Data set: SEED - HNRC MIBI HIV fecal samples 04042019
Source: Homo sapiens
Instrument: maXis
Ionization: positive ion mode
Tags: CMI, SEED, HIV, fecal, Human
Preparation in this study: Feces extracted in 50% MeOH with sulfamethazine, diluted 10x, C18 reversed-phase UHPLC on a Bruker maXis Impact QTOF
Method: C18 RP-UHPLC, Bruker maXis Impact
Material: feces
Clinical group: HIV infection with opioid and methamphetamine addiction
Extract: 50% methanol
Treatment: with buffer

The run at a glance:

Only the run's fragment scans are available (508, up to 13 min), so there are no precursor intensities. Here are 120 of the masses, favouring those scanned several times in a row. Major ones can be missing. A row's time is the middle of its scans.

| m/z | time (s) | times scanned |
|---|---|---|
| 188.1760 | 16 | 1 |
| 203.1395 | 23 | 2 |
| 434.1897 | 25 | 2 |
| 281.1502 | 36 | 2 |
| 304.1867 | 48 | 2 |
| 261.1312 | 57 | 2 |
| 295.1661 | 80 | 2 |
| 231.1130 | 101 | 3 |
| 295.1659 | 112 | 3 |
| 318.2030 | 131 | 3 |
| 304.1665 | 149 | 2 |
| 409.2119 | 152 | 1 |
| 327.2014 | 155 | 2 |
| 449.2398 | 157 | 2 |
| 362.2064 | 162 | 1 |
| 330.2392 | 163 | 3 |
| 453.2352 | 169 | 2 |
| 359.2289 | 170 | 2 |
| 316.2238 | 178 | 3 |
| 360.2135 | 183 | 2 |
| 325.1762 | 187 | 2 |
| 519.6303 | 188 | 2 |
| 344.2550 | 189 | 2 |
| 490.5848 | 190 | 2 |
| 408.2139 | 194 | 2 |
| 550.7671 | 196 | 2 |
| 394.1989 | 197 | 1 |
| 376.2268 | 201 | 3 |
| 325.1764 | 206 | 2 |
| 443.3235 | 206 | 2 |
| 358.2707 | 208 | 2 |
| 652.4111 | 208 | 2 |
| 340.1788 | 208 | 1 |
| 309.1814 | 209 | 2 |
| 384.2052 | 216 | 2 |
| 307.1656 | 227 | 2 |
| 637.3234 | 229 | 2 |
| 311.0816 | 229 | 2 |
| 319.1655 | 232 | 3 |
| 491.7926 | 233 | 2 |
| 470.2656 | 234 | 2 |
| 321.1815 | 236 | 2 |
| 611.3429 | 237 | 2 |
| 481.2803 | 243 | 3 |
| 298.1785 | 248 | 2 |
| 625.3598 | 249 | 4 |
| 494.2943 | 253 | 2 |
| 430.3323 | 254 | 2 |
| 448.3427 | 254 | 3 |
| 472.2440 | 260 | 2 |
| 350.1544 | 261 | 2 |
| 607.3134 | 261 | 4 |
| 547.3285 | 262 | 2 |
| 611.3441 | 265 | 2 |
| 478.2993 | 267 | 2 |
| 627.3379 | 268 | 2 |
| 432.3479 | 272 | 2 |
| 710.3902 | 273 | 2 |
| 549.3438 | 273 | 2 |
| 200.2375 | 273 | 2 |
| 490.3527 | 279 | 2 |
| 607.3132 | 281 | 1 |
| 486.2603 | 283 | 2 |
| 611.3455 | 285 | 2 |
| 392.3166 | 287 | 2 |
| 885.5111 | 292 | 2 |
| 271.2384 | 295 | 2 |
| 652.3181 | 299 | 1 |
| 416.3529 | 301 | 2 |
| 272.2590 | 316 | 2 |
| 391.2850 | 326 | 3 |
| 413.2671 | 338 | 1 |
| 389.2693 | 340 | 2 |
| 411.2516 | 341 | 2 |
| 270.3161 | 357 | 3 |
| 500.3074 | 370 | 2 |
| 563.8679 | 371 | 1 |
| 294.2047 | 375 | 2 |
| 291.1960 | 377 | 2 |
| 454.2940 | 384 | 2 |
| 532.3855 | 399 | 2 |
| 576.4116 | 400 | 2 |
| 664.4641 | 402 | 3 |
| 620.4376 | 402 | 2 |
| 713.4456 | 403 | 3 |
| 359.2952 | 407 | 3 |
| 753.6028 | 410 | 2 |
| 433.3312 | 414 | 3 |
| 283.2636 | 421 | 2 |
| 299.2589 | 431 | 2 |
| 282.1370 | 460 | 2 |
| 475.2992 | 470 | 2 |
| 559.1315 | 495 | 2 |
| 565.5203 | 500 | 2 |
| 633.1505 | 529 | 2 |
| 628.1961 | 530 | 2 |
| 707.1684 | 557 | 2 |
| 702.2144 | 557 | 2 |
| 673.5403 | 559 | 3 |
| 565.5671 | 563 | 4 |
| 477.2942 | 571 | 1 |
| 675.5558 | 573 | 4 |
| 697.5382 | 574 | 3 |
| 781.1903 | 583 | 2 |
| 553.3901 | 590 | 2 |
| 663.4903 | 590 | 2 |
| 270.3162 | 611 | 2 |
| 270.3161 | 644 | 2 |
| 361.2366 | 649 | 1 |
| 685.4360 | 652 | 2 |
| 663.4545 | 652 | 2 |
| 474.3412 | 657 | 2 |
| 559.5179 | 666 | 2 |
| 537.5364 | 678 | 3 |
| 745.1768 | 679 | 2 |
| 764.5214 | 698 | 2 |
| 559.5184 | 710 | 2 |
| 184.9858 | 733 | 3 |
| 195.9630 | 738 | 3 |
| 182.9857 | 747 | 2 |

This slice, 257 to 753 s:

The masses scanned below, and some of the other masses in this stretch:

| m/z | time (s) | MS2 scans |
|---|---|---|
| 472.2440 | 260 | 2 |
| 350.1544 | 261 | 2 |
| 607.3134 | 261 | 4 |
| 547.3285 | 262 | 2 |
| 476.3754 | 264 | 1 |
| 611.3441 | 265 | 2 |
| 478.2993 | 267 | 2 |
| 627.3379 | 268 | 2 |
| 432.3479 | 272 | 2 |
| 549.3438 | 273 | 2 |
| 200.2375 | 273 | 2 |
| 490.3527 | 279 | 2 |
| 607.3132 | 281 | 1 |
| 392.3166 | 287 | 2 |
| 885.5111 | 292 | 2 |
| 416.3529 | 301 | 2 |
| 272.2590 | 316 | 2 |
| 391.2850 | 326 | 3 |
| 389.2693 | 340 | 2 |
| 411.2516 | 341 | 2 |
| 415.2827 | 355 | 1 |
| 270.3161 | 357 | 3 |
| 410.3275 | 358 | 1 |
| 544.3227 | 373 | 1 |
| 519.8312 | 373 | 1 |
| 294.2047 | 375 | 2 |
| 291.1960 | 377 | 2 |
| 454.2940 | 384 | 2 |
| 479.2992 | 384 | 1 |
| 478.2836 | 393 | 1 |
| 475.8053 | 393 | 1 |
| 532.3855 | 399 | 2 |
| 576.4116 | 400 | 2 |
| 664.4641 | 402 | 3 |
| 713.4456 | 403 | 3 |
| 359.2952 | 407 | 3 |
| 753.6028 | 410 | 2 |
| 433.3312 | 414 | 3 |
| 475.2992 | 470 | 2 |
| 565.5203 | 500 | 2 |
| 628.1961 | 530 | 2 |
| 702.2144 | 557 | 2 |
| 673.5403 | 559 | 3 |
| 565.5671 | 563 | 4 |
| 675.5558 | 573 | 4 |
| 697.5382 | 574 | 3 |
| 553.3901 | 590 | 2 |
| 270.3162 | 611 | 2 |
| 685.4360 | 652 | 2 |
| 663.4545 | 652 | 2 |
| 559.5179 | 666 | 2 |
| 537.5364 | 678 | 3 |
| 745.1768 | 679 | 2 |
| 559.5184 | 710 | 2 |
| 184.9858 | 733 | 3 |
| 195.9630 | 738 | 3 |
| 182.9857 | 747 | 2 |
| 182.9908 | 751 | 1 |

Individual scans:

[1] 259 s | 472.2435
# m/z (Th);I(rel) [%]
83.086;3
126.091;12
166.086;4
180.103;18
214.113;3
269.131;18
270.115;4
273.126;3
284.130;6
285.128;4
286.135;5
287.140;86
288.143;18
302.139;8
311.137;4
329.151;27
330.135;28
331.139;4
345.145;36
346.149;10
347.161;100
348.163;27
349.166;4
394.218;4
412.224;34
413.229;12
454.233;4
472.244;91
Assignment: Likely formula C25H33N3O6 ([M+H]+, ion C25H34N3O6+). Confidence 0.91. Likely class: Tetrapyrroles and derivatives.
Peaks: 126.091 C7H12NO+; 287.140 C16H19N2O3+; 302.139 C17H20NO4+; 329.151 C18H21N2O4+; 330.135 C18H20NO5+; 345.145 C18H21N2O5+; 347.161 C18H23N2O5+; 412.224 C23H30N3O4+ (loss of C2H4O2); 472.244 C25H34N3O6+ (precursor)

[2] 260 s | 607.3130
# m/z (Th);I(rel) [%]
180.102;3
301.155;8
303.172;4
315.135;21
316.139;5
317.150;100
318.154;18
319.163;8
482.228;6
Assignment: Likely formula C33H42N4O7 ([M+H]+, ion C33H43N4O7+). Confidence 0.99. Likely class: Tetrapyrroles and derivatives.
Peaks: 301.155 C17H21N2O3+; 315.135 C17H19N2O4+; 317.150 C17H21N2O4+; 482.228 C26H32N3O6+
Chance of each structure for C33H42N4O7 [M+H]+: C=CC1=C(C)C(Cc2[nH]c(Cc3[nH]c(C=C4NC(=O)C(C)C4CC)c(C)c3CCC(=O)O)c(CC(O)C(=O)O)c2C)NC1=O: 0.08; C=CC1=C(C)C(Cc2[nH]c(Cc3[nH]c(C=C4NC(=O)C(C)C4CCO)c(C)c3CCC(=O)O)c(CCC(=O)O)c2C)NC1=O: 0.04; C=CC1=C(C)C(Cc2[nH]c(Cc3[nH]c(C=C4NC(=O)C(C)C4C(C)O)c(C)c3CCC(=O)O)c(CCC(=O)O)c2C)NC1=O: 0.04; CC=C1C(=O)NC(Cc2[nH]c(Cc3[nH]c(C=C4NC(=O)C(C)C4CC)c(C)c3CCC(=O)O)c(CCC(=O)O)c2C)C1=CO: 0.03; none of these: 0.81

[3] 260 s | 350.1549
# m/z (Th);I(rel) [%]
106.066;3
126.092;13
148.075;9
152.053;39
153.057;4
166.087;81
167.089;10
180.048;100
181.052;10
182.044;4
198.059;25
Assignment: By mass alone: 166.087 C9H12NO2+, 126.092 C7H12NO+. Formula candidates: C17H24N3O3S+ 0.10.

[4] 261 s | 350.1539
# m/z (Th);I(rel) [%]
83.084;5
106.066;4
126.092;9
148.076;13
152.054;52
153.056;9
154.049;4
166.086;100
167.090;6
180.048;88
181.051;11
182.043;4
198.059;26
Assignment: By mass alone: 166.086 C9H12NO2+, 126.092 C7H12NO+.

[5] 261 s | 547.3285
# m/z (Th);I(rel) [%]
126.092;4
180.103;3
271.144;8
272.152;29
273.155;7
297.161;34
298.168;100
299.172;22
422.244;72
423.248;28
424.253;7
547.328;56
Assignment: Likely formula C32H42N4O4 ([M+H]+, ion C32H43N4O4+). A better scan would help confirm this. Confidence 0.74.
Peaks: 271.144 C16H19N2O2+; 272.152 C16H20N2O2+•; 297.161 C18H21N2O2+; 298.168 C18H22N2O2+•; 422.244 C25H32N3O3+; 547.328 C32H43N4O4+ (precursor)

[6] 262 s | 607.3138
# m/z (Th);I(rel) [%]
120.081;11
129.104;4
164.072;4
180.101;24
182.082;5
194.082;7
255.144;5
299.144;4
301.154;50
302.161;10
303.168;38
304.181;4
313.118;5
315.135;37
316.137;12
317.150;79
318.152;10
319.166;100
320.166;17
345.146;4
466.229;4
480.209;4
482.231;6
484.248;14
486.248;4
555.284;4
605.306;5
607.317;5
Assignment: Likely formula C33H42N4O7 ([M+H]+, ion C33H43N4O7+). Confidence 0.85.
Peaks: 120.081 C8H10N+; 180.101 C8H12N4O+•; 182.082 C9H12NO3+; 194.082 C10H12NO3+; 255.144 C10H23O7+; 299.144 C22H19O+; 301.154 C17H21N2O3+; 302.161 C14H24NO6+; 304.181 C20H22N3+; 315.135 C17H19N2O4+; 317.150 C17H21N2O4+; 319.166 C17H23N2O4+; 555.284 C29H39N4O7+ (loss of C4H4); 607.317 C33H43N4O7+ (precursor)

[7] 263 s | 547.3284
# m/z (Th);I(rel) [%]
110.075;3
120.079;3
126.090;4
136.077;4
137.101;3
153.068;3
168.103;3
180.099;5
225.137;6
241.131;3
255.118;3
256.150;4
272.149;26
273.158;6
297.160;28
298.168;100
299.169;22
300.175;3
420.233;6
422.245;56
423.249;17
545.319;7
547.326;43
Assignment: Likely formula C32H42N4O4 ([M+H]+, ion C32H43N4O4+). A better scan would help confirm this. Confidence 0.74.
Peaks: 180.099 C5H14N3O4+; 272.149 C11H20N4O4+•; 297.160 C18H21N2O2+; 298.168 C18H22N2O2+•; 420.233 C30H30NO+; 422.245 C25H32N3O3+

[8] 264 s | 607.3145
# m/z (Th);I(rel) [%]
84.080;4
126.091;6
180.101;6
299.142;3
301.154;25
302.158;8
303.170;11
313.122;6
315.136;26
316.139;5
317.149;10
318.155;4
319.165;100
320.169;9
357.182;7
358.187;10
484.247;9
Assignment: Likely formula C33H42N4O7 ([M+H]+, ion C33H43N4O7+). Confidence 0.85.
Peaks: 126.091 C7H12NO+; 180.101 C10H14NO2+; 303.170 C17H23N2O3+; 315.136 C20H17N3O+•; 317.149 C17H21N2O4+; 319.165 C17H23N2O4+; 357.182 C20H25N2O4+; 358.187 C17H28NO7+

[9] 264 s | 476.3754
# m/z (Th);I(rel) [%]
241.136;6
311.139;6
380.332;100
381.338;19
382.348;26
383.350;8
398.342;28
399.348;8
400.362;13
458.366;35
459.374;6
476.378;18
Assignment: Composition C29H50NO4+; not identified further. A better scan would help confirm this. Confidence 0.95.
Peaks: 380.332 C27H42N+; 382.348 C27H44N+ (loss of C2H6O4); 398.342 C27H44NO+ (loss of C2H6O3); 476.378 C29H50NO4+ (precursor)

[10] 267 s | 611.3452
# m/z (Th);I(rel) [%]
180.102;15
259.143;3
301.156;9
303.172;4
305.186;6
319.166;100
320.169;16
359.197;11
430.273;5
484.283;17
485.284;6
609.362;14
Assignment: Likely formula C33H46N4O7 ([M+H]+, ion C33H47N4O7+). A better scan would help confirm this. Confidence 0.80.
Peaks: 180.102 C10H14NO2+; 301.156 C17H21N2O3+; 305.186 C17H25N2O3+; 319.166 C17H23N2O4+; 359.197 C20H27N2O4+

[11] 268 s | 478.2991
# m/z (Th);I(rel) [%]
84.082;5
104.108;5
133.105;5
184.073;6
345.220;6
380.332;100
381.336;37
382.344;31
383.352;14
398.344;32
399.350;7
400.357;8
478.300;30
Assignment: Tentative composition C27H44NO4S+. Confidence 0.63. Likely class: Steroids and steroid derivatives.
Peaks: 133.105 C7H17S+; 380.332 C27H42N+ (loss of H2O4S); 398.344 C27H44NO+ (loss of SO3); 478.300 C27H44NO4S+ (precursor)

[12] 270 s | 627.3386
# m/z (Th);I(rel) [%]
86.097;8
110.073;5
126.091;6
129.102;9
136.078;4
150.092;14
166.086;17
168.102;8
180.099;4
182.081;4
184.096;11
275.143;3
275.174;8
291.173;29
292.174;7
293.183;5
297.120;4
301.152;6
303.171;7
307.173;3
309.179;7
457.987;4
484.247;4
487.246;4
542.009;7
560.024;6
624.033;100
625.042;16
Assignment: By mass alone: 150.092 C9H12NO+, 129.102 C6H13N2O+, 86.097 C5H12N+.

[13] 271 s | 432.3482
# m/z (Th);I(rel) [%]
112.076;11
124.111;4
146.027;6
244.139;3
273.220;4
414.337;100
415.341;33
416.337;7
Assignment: Composition C27H46NO3+; not identified further. A better scan would help confirm this. Confidence 0.97.
Peaks: 112.076 C6H10NO+; 414.337 C27H44NO2+ (loss of H2O)

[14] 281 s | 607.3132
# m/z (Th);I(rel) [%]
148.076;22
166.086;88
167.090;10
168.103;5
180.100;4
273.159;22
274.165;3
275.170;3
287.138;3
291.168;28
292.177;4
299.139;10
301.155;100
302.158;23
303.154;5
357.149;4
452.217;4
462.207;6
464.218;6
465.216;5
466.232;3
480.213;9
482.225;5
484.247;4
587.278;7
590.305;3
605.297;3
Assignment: Likely formula C33H42N4O7 ([M+H]+, ion C33H43N4O7+). Confidence 0.91. Likely class: Tetrapyrroles and derivatives.
Peaks: 148.076 C9H10NO+; 166.086 C9H12NO2+; 168.103 C9H14NO2+; 273.159 C16H21N2O2+; 299.139 C17H19N2O3+; 301.155 C17H21N2O3+; 462.207 C31H28NO3+; 464.218 C26H30N3O5+; 480.213 C26H30N3O6+

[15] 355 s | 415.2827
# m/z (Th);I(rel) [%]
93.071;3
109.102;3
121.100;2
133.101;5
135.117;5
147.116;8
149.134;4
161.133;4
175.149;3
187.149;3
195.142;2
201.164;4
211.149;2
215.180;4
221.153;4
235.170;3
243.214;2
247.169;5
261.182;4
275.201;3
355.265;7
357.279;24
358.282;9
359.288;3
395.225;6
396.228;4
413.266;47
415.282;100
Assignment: Composition C24H40NaO4+; not identified further.

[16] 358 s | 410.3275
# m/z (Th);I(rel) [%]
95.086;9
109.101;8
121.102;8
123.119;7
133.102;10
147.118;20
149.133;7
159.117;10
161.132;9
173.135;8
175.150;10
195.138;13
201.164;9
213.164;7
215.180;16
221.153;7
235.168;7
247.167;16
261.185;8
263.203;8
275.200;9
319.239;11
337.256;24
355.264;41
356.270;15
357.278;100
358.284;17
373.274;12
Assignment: Composition C24H44NO4+; not identified further.

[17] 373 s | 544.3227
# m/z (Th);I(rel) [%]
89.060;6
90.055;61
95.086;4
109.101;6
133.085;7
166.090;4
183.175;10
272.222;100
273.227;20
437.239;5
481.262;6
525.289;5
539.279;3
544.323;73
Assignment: By mass alone: 109.101 C8H13+, 90.055 C3H8NO2+, 89.060 C4H9O2+.

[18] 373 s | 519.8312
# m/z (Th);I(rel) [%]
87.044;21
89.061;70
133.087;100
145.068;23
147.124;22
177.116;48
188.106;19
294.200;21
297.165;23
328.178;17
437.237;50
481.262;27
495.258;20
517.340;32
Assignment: By mass alone: 133.087 C6H13O3+, 87.044 C4H7O2+. Commonly read as 133.087 (polyethylene glycol unit), though other structures fit.

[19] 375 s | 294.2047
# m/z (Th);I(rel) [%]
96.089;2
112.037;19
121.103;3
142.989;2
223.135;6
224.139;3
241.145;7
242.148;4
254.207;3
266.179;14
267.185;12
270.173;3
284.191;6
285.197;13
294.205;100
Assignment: [M+Na]+ of C15H29NO3; probably N-Dodecanoyl-N-methylglycine, CCCCCCCCCCCC(=O)N(C)CC(=O)O or a near isomer.

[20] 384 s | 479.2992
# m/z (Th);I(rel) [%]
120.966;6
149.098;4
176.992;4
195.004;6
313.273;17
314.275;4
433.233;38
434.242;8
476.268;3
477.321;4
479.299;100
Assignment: Composition C25H44NaO7+; not identified further. This ion alone may not settle the call.

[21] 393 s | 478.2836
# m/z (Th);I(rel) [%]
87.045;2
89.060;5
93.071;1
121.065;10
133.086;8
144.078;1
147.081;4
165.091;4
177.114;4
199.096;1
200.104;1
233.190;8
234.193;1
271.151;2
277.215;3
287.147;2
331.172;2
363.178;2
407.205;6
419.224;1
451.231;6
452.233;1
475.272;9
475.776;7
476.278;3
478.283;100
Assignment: By mass alone: 165.091 C10H13O2+, 133.086 C6H13O3+, 121.065 C8H9O+, 89.060 C4H9O2+, 87.045 C4H7O2+. Commonly read as 133.086 (polyethylene glycol unit), 89.060 (polyethylene glycol unit), though other structures fit.

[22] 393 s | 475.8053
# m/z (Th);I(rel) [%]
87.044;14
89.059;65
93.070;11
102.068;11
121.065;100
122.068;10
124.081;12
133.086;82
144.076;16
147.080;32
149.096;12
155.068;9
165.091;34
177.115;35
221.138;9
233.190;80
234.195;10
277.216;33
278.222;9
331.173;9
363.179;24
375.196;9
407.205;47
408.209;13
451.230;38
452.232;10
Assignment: By mass alone: 149.096 C10H13O+, 144.076 C5H10N3O2+, 133.086 C6H13O3+, 121.065 C8H9O+, 93.070 C7H9+, 89.059 C4H9O2+, 87.044 C4H7O2+. Commonly read as 133.086 (polyethylene glycol unit), 89.059 (polyethylene glycol unit), though other structures fit.

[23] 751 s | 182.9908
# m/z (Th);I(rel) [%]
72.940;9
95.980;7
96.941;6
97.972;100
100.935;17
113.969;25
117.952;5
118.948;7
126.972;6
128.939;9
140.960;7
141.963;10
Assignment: Likely inorganic or metal-containing ion. Confidence 0.80.

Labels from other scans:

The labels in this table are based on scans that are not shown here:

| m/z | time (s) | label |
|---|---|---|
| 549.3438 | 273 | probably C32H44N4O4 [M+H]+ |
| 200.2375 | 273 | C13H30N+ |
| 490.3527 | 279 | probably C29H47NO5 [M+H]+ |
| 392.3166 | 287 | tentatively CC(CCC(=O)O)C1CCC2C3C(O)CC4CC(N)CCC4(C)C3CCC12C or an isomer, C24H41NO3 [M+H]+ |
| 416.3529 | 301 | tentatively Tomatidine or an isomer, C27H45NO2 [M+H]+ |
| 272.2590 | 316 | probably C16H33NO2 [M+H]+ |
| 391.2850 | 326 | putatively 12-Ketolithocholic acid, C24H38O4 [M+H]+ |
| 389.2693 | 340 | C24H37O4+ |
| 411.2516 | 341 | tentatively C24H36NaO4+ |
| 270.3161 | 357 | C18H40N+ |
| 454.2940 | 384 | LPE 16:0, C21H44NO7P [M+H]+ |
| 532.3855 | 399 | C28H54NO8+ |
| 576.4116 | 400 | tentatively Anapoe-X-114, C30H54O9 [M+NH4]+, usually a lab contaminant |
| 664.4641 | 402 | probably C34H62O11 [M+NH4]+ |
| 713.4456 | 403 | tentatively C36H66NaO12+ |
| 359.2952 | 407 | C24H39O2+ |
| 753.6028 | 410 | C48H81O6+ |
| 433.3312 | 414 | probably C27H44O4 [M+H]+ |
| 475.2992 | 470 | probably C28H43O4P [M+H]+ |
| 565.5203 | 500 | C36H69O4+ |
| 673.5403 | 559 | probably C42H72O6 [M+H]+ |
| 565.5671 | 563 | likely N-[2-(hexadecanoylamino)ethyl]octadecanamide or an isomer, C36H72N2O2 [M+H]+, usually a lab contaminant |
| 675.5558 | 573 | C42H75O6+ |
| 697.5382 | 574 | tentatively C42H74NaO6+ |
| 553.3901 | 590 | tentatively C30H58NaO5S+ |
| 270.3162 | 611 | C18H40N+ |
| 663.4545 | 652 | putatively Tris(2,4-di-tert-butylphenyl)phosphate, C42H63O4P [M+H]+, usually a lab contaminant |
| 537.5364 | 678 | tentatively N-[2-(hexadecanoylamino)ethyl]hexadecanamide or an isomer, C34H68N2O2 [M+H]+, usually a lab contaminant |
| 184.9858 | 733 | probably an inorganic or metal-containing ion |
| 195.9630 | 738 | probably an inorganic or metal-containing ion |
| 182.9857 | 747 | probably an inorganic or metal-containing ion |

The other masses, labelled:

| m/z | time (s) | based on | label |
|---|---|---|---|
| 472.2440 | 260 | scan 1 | probably C25H33N3O6 [M+H]+ |
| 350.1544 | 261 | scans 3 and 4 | unassigned |
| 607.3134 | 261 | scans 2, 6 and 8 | probably C33H42N4O7 [M+H]+ |
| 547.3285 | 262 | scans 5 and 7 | probably C32H42N4O4 [M+H]+ |
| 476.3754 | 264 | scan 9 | probably C29H50NO4+ |
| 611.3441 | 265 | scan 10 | probably C33H46N4O7 [M+H]+ |
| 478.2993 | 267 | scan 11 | tentatively C27H44NO4S+ |
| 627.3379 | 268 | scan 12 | unassigned |
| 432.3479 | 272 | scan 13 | probably C27H46NO3+ |
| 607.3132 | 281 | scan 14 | probably C33H42N4O7 [M+H]+ |
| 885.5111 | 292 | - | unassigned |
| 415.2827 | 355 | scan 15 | probably C24H40NaO4+ |
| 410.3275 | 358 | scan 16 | probably C24H44NO4+ |
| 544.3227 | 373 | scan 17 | unassigned |
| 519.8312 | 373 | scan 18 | unassigned |
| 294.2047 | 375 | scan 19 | likely N-Dodecanoyl-N-methylglycine or an isomer, C15H29NO3 [M+Na]+, usually a lab contaminant |
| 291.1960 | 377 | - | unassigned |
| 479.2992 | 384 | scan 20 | probably C25H44NaO7+ |
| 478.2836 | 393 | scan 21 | unassigned |
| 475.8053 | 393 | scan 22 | unassigned |
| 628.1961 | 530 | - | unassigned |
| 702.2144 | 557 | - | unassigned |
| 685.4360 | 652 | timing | probably [M+Na]+ of the molecule that gives 663.4545 (putatively Tris(2,4-di-tert-butylphenyl)phosphate), usually a lab contaminant |
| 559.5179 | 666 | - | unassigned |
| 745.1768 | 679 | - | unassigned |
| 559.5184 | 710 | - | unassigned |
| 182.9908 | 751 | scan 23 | probably an inorganic or metal-containing ion |

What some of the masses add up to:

- At 652 s, 2 masses probably come from one molecule, putatively Tris(2,4-di-tert-butylphenyl)phosphate (C42H63O4P), usually a lab contaminant: 663.4545 [M+H]+ and 685.4360 [M+Na]+.